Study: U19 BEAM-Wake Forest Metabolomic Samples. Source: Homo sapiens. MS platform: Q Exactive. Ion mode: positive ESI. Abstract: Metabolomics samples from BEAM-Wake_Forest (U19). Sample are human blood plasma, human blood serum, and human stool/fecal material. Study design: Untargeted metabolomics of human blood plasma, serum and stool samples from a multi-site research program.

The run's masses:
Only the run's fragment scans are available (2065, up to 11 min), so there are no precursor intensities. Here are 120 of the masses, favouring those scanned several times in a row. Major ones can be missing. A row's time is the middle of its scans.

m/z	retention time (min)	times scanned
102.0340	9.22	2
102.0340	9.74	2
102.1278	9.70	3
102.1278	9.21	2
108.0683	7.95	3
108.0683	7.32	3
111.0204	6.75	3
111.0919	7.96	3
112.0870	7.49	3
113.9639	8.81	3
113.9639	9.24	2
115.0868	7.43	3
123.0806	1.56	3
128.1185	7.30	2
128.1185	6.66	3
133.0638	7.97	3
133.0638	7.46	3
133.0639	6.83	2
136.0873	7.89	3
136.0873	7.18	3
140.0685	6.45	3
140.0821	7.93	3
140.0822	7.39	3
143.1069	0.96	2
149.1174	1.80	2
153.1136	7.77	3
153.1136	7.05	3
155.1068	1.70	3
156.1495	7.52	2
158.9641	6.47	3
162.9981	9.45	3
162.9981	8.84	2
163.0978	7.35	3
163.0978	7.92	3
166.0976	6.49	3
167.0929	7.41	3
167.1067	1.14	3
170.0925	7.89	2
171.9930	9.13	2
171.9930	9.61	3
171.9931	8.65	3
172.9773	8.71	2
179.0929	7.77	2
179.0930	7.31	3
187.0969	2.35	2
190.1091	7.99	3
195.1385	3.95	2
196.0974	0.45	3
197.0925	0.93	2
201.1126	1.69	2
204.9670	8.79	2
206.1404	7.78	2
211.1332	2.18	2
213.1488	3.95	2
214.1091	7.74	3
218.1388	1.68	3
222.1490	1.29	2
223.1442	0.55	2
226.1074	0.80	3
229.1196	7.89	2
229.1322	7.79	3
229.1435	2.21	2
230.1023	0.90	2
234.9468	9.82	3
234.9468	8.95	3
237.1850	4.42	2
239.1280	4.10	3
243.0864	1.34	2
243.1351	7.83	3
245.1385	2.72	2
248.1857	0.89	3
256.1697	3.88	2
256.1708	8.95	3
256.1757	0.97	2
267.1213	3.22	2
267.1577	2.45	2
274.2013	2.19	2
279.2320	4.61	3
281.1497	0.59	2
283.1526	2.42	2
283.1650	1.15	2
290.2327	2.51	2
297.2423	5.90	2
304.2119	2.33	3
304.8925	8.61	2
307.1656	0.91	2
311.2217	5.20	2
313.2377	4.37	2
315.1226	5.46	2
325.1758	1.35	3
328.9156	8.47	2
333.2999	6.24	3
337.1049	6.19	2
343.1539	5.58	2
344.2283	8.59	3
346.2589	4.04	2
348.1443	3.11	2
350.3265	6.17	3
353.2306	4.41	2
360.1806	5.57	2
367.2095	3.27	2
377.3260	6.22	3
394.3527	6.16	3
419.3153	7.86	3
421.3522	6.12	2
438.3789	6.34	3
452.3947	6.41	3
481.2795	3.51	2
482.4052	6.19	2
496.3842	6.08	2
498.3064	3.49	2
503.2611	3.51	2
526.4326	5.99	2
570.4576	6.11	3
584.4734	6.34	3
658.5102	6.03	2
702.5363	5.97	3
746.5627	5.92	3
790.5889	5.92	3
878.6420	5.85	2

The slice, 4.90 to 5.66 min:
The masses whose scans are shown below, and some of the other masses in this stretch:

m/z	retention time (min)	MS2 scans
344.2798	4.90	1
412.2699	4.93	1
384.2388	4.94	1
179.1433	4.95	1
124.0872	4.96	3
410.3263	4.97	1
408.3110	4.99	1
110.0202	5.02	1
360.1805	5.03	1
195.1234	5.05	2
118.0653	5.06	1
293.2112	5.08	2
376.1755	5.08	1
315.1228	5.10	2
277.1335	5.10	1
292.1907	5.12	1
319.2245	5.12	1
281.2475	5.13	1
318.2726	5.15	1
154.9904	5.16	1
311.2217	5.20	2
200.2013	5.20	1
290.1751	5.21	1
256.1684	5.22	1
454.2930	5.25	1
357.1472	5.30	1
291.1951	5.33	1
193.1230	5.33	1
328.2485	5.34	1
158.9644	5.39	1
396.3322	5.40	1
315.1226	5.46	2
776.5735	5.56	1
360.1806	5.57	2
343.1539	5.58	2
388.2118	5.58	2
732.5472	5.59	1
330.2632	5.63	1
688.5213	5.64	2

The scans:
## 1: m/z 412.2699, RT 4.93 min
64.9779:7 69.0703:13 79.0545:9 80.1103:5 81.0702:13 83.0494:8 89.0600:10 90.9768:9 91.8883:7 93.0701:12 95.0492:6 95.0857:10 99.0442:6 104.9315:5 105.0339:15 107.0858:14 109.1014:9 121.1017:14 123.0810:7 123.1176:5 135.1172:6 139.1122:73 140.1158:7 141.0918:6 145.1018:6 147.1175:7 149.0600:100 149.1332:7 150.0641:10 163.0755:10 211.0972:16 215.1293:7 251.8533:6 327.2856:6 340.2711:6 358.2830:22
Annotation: Ion formula probably C22H38NO6+. This scan alone may not settle the call. (p = 0.76).
Fragment ions: 211.0972 C11H15O4+; 163.0755 C10H11O2+; 149.1332 C11H17+; 149.0600 C9H9O2+; 147.1175 C11H15+; 145.1018 C11H13+; 141.0918 C8H13O2+; 139.1122 C9H15O+; 135.1172 C10H15+; 123.1176 C9H15+; 123.0810 C8H11O+; 121.1017 C9H13+; 109.1014 C8H13+; 107.0858 C8H11+; 105.0339 C7H5O+; 99.0442 C5H7O2+; 95.0857 C7H11+; 95.0492 C6H7O+; 93.0701 C7H9+; 83.0494 C5H7O+; 81.0702 C6H9+; 79.0545 C6H7+; 69.0703 C5H9+

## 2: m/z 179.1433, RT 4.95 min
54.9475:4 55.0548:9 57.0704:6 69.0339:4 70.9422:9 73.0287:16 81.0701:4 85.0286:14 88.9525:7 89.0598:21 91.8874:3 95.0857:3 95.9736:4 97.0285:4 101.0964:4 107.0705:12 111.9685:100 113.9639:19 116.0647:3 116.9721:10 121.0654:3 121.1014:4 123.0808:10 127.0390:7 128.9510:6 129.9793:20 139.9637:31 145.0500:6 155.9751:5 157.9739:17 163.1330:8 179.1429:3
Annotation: Ion formula probably C12H19O+. Some main peaks are unassigned, so the spectrum may be mixed.

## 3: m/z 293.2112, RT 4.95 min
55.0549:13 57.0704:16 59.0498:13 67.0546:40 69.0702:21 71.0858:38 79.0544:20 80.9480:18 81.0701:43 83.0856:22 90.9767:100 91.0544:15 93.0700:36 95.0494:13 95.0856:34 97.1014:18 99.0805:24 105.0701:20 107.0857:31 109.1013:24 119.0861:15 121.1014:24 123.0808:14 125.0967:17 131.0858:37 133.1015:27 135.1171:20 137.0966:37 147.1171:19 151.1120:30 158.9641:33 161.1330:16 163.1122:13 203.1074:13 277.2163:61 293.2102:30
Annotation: The ion is C18H29O3+. This scan alone may not settle the call. (p = 0.98).
Ranked candidates for C18H28O3 [M+H]+: 7% FA 18:4+1O, CCC=CCC1C(=O)C=CC1CCCCCCCC(=O)O; 93% not listed
Fragment ions: 293.2102 C18H29O3+ precursor; 163.1122 C11H15O+; 161.1330 C12H17+; 151.1120 C10H15O+; 147.1171 C11H15+; 137.0966 C9H13O+; 135.1171 C10H15+; 133.1015 C10H13+; 131.0858 C10H11+; 125.0967 C8H13O+; 123.0808 C8H11O+; 121.1014 C9H13+; 119.0861 C9H11+; 109.1013 C8H13+; 107.0857 C8H11+; 105.0701 C8H9+; 99.0805 C6H11O+; 97.1014 C7H13+; 95.0856 C7H11+; 95.0494 C6H7O+; 93.0700 C7H9+; 91.0544 C7H7+; 83.0856 C6H11+; 81.0701 C6H9+; 79.0544 C6H7+; 71.0858 C5H11+; 69.0702 C5H9+; 67.0546 C5H7+; 59.0498 C3H7O+; 57.0704 C4H9+; 55.0549 C4H7+

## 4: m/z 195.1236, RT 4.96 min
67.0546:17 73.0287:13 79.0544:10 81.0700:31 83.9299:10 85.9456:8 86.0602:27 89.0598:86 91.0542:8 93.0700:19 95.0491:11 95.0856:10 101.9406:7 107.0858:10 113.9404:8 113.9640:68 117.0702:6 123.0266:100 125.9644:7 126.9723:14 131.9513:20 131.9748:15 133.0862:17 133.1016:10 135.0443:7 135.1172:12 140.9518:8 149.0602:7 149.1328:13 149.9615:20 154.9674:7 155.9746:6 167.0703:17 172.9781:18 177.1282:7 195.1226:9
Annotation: Small ions: 133.0862 C6H13O3+, 89.0598 C4H9O2+, 86.0602 C4H8NO+. Commonly read as 133.0862 (polyethylene glycol unit), 89.0598 (polyethylene glycol unit), though other structures fit. No formula scored well. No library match.

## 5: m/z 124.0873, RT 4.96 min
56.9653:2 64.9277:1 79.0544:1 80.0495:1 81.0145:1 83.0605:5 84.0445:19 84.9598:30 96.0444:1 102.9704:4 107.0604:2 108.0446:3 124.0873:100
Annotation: Ion formula probably C6H10N3+. This spectrum alone may not be enough to confirm it.

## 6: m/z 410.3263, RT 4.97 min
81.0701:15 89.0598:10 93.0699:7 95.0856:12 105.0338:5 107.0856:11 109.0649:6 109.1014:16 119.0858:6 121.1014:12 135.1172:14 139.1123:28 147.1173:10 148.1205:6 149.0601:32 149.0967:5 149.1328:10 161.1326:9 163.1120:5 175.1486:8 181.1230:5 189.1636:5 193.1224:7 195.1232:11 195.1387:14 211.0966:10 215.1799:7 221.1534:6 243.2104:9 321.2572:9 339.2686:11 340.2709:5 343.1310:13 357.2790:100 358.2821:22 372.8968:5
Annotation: C24H44NO4+; most likely C24H40O4 as [M+NH4]+. No structure assigned. (p = 0.96). Class: Steroids and steroid derivatives.
Ranked candidates for C24H40O4 [M+NH4]+: 7% CC(CCC(=O)O)C1CCC2C3CCC4CC(O)CCC4(C)C3C(O)CC12C; 4% Hyodeoxycholic acid, CC(CCC(=O)O)C1CCC2C3CC(O)C4CC(O)CCC4(C)C3CCC12C; 4% 11beta,12beta-Dihydroxy-5beta-cholan-24-oic Acid, CC(CCC(=O)O)C1CCC2C3CCC4CCCCC4(C)C3C(O)C(O)C12C; 4% CC(CCC(=O)O)C1CCC2C3CCC4(O)CC(O)CCC4(C)C3CCC12C; 3% 1beta,3alpha-Dihydroxy-5beta-cholan-24-oic Acid, CC(CCC(=O)O)C1CCC2C3CCC4CC(O)CC(O)C4(C)C3CCC12C; 78% not listed
Fragment ions: 357.2790 C24H37O2+ loss of 2 H2O + NH3; 339.2686 C24H35O+; 321.2572 C24H33+; 221.1534 C14H21O2+; 215.1799 C16H23+; 211.0966 C11H15O4+; 195.1387 C12H19O2+; 193.1224 C12H17O2+; 189.1636 C14H21+; 181.1230 C11H17O2+; 175.1486 C13H19+; 163.1120 C11H15O+; 161.1326 C12H17+; 149.1328 C11H17+; 149.0967 C10H13O+; 149.0601 C9H9O2+; 147.1173 C11H15+; 139.1123 C9H15O+; 135.1172 C10H15+; 121.1014 C9H13+; 119.0858 C9H11+; 109.1014 C8H13+; 109.0649 C7H9O+; 107.0856 C8H11+; 105.0338 C7H5O+; 95.0856 C7H11+; 93.0699 C7H9+; 81.0701 C6H9+

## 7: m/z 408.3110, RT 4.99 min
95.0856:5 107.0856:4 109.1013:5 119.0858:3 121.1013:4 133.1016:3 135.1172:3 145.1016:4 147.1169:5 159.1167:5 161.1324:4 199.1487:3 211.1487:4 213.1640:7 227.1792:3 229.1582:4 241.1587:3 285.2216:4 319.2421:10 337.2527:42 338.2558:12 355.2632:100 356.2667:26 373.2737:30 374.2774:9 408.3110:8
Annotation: Tentatively 7alpha-hydroxy-3-oxo-5beta-cholan-24-oate, CC(CCC(=O)O)C1CCC2C3C(O)CC4CC(=O)CCC4(C)C3CCC12C or a related isomer (C24H38O4, [M+NH4]+). (p = 0.68). Class: Steroids and steroid derivatives.
Fragment ions: 408.3110 C24H42NO4+ precursor; 373.2737 C24H37O3+ loss of H2O + NH3; 355.2632 C24H35O2+ loss of 2 H2O + NH3; 337.2527 C24H33O+; 319.2421 C24H31+; 213.1640 C16H21+; 161.1324 C12H17+; 159.1167 C12H15+; 147.1169 C11H15+; 109.1013 C8H13+; 107.0856 C8H11+; 95.0856 C7H11+

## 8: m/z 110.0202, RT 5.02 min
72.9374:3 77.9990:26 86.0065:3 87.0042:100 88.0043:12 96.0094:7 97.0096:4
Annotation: Likely inorganic or metal-containing ion. This scan alone may not settle the call. (p = 0.89)

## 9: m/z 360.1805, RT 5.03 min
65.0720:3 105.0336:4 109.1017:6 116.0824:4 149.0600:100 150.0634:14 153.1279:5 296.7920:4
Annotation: Ion formula probably C20H26NO5+. (p = 0.53).
Fragment ions: 153.1279 C10H17O+; 149.0600 C9H9O2+; 109.1017 C8H13+; 105.0336 C7H5O+

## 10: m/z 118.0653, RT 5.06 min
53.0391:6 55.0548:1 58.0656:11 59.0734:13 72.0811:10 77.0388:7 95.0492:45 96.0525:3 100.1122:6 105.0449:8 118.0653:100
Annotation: The ion is C8H8N+.

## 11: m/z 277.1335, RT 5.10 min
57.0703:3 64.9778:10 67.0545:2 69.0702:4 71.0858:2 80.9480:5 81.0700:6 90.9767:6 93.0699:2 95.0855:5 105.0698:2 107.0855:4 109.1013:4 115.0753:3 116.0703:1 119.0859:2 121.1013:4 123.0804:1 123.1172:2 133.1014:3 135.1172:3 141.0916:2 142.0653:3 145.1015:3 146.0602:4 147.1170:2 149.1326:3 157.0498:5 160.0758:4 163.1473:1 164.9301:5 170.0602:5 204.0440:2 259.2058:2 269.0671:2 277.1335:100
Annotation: Small ions: 149.1326 C11H17+, 147.1170 C11H15+, 145.1015 C11H13+, 142.0653 C10H8N+, 141.0916 C8H13O2+, 135.1172 C10H15+, 133.1014 C10H13+, 123.1172 C9H15+, 123.0804 C8H11O+, 121.1013 C9H13+, 116.0703 C5H10NO2+, 109.1013 C8H13+, 107.0855 C8H11+, 105.0698 C8H9+, 95.0855 C7H11+, 93.0699 C7H9+, 81.0700 C6H9+, 71.0858 C5H11+, 69.0702 C5H9+, 67.0545 C5H7+, 57.0703 C4H9+. No formula scored well. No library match.

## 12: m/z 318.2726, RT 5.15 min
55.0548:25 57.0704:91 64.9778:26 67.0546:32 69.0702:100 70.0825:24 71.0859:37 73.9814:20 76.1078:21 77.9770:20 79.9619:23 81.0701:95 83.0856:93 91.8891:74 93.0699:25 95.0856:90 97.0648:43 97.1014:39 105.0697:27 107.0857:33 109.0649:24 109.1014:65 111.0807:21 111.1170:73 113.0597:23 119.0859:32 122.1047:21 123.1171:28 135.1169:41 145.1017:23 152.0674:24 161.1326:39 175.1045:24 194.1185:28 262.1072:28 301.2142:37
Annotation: Small ions: 113.0597 C6H9O2+, 111.1170 C8H15+, 111.0807 C7H11O+, 109.1014 C8H13+, 109.0649 C7H9O+, 107.0857 C8H11+, 105.0697 C8H9+, 97.1014 C7H13+, 97.0648 C6H9O+, 95.0856 C7H11+, 93.0699 C7H9+, 83.0856 C6H11+, 81.0701 C6H9+, 71.0859 C5H11+, 69.0702 C5H9+, 67.0546 C5H7+, 57.0704 C4H9+. No formula scored well. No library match.

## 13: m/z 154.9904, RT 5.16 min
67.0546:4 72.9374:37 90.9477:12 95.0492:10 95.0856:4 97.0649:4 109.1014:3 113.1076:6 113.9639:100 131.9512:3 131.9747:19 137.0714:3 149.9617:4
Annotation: Likely inorganic or metal-containing ion. (p = 0.80)

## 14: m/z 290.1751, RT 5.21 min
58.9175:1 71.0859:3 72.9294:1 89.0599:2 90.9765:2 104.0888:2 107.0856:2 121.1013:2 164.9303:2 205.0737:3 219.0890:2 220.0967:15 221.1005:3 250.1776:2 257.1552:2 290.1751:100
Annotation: Ion formula probably C17H24NO3+. (p = 0.82).
Fragment ions: 290.1751 C17H24NO3+ precursor; 220.0967 C12H14NO3+ loss of C5H10; 219.0890 C12H13NO3+•; 205.0737 C11H11NO3+•; 121.1013 C9H13+; 107.0856 C8H11+; 71.0859 C5H11+

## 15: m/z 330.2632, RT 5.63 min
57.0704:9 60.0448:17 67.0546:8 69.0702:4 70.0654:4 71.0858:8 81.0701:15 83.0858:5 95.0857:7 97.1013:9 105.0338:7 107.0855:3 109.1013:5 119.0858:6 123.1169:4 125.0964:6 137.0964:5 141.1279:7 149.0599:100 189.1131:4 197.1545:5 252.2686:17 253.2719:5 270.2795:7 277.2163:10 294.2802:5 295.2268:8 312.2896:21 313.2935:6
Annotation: C18H36NO4+; most likely C18H32O4 as [M+NH4]+. No structure assigned. (p = 0.74).
Fragment ions: 295.2268 C18H31O3+ loss of H2O + NH3; 277.2163 C18H29O2+ loss of 2 H2O + NH3; 252.2686 C17H34N+ loss of CH2O4; 197.1545 C12H21O2+; 189.1131 C9H17O4+; 149.0599 C9H9O2+; 141.1279 C9H17O+; 137.0964 C9H13O+; 125.0964 C8H13O+; 123.1169 C9H15+; 119.0858 C9H11+; 109.1013 C8H13+; 105.0338 C7H5O+; 97.1013 C7H13+; 95.0857 C7H11+; 83.0858 C6H11+; 81.0701 C6H9+; 71.0858 C5H11+; 69.0702 C5H9+; 67.0546 C5H7+; 57.0704 C4H9+

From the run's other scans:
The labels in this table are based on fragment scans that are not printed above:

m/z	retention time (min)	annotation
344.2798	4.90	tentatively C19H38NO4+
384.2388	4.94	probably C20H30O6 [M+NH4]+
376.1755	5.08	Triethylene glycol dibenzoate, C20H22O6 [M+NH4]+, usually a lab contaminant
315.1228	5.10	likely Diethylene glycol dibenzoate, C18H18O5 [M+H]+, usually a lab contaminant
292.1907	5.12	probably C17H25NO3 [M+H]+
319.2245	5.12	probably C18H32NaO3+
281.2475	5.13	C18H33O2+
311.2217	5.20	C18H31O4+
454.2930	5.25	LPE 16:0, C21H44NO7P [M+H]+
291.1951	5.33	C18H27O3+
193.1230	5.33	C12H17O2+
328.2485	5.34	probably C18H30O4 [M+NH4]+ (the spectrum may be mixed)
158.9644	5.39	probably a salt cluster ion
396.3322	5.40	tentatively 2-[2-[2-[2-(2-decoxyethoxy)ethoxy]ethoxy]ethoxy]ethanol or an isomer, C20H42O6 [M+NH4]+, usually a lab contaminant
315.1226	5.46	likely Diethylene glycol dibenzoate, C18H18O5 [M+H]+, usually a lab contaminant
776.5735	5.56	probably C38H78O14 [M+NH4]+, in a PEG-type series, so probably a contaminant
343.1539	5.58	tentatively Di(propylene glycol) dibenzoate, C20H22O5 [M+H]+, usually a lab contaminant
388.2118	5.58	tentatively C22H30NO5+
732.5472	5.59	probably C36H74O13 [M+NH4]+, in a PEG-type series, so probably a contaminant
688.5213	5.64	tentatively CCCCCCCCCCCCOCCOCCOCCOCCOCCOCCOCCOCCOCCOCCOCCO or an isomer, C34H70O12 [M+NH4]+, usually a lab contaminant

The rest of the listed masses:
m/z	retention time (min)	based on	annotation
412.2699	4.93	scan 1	tentatively C22H38NO6+
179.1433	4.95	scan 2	tentatively C12H19O+ (the spectrum may be mixed)
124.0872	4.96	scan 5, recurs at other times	tentatively C6H10N3+ (perhaps background, or a peak's tail)
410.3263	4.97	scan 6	probably C24H40O4 [M+NH4]+
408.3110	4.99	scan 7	tentatively 7alpha-hydroxy-3-oxo-5beta-cholan-24-oate or an isomer, C24H38O4 [M+NH4]+
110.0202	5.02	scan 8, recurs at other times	probably an inorganic or metal-containing ion (perhaps background, or a peak's tail)
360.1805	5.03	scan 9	tentatively C20H26NO5+
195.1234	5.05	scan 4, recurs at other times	unassigned (perhaps background, or a peak's tail)
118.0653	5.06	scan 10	probably C8H8N+
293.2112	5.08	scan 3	probably C18H29O3+
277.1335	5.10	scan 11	unassigned
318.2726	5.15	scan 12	unassigned
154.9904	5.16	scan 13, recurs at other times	probably an inorganic or metal-containing ion (perhaps background, or a peak's tail)
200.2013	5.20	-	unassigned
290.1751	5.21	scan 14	tentatively C17H24NO3+
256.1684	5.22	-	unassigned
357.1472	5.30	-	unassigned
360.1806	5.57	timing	probably [M+NH4]+ of the molecule that gives 343.1539 (tentatively Di(propylene glycol) dibenzoate), usually a lab contaminant
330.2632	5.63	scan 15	probably C18H32O4 [M+NH4]+

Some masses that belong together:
- At 5.58 min, 2 masses probably come from one molecule, tentatively Di(propylene glycol) dibenzoate (C20H22O5), usually a lab contaminant: 343.1539 [M+H]+ and 360.1806 [M+NH4]+.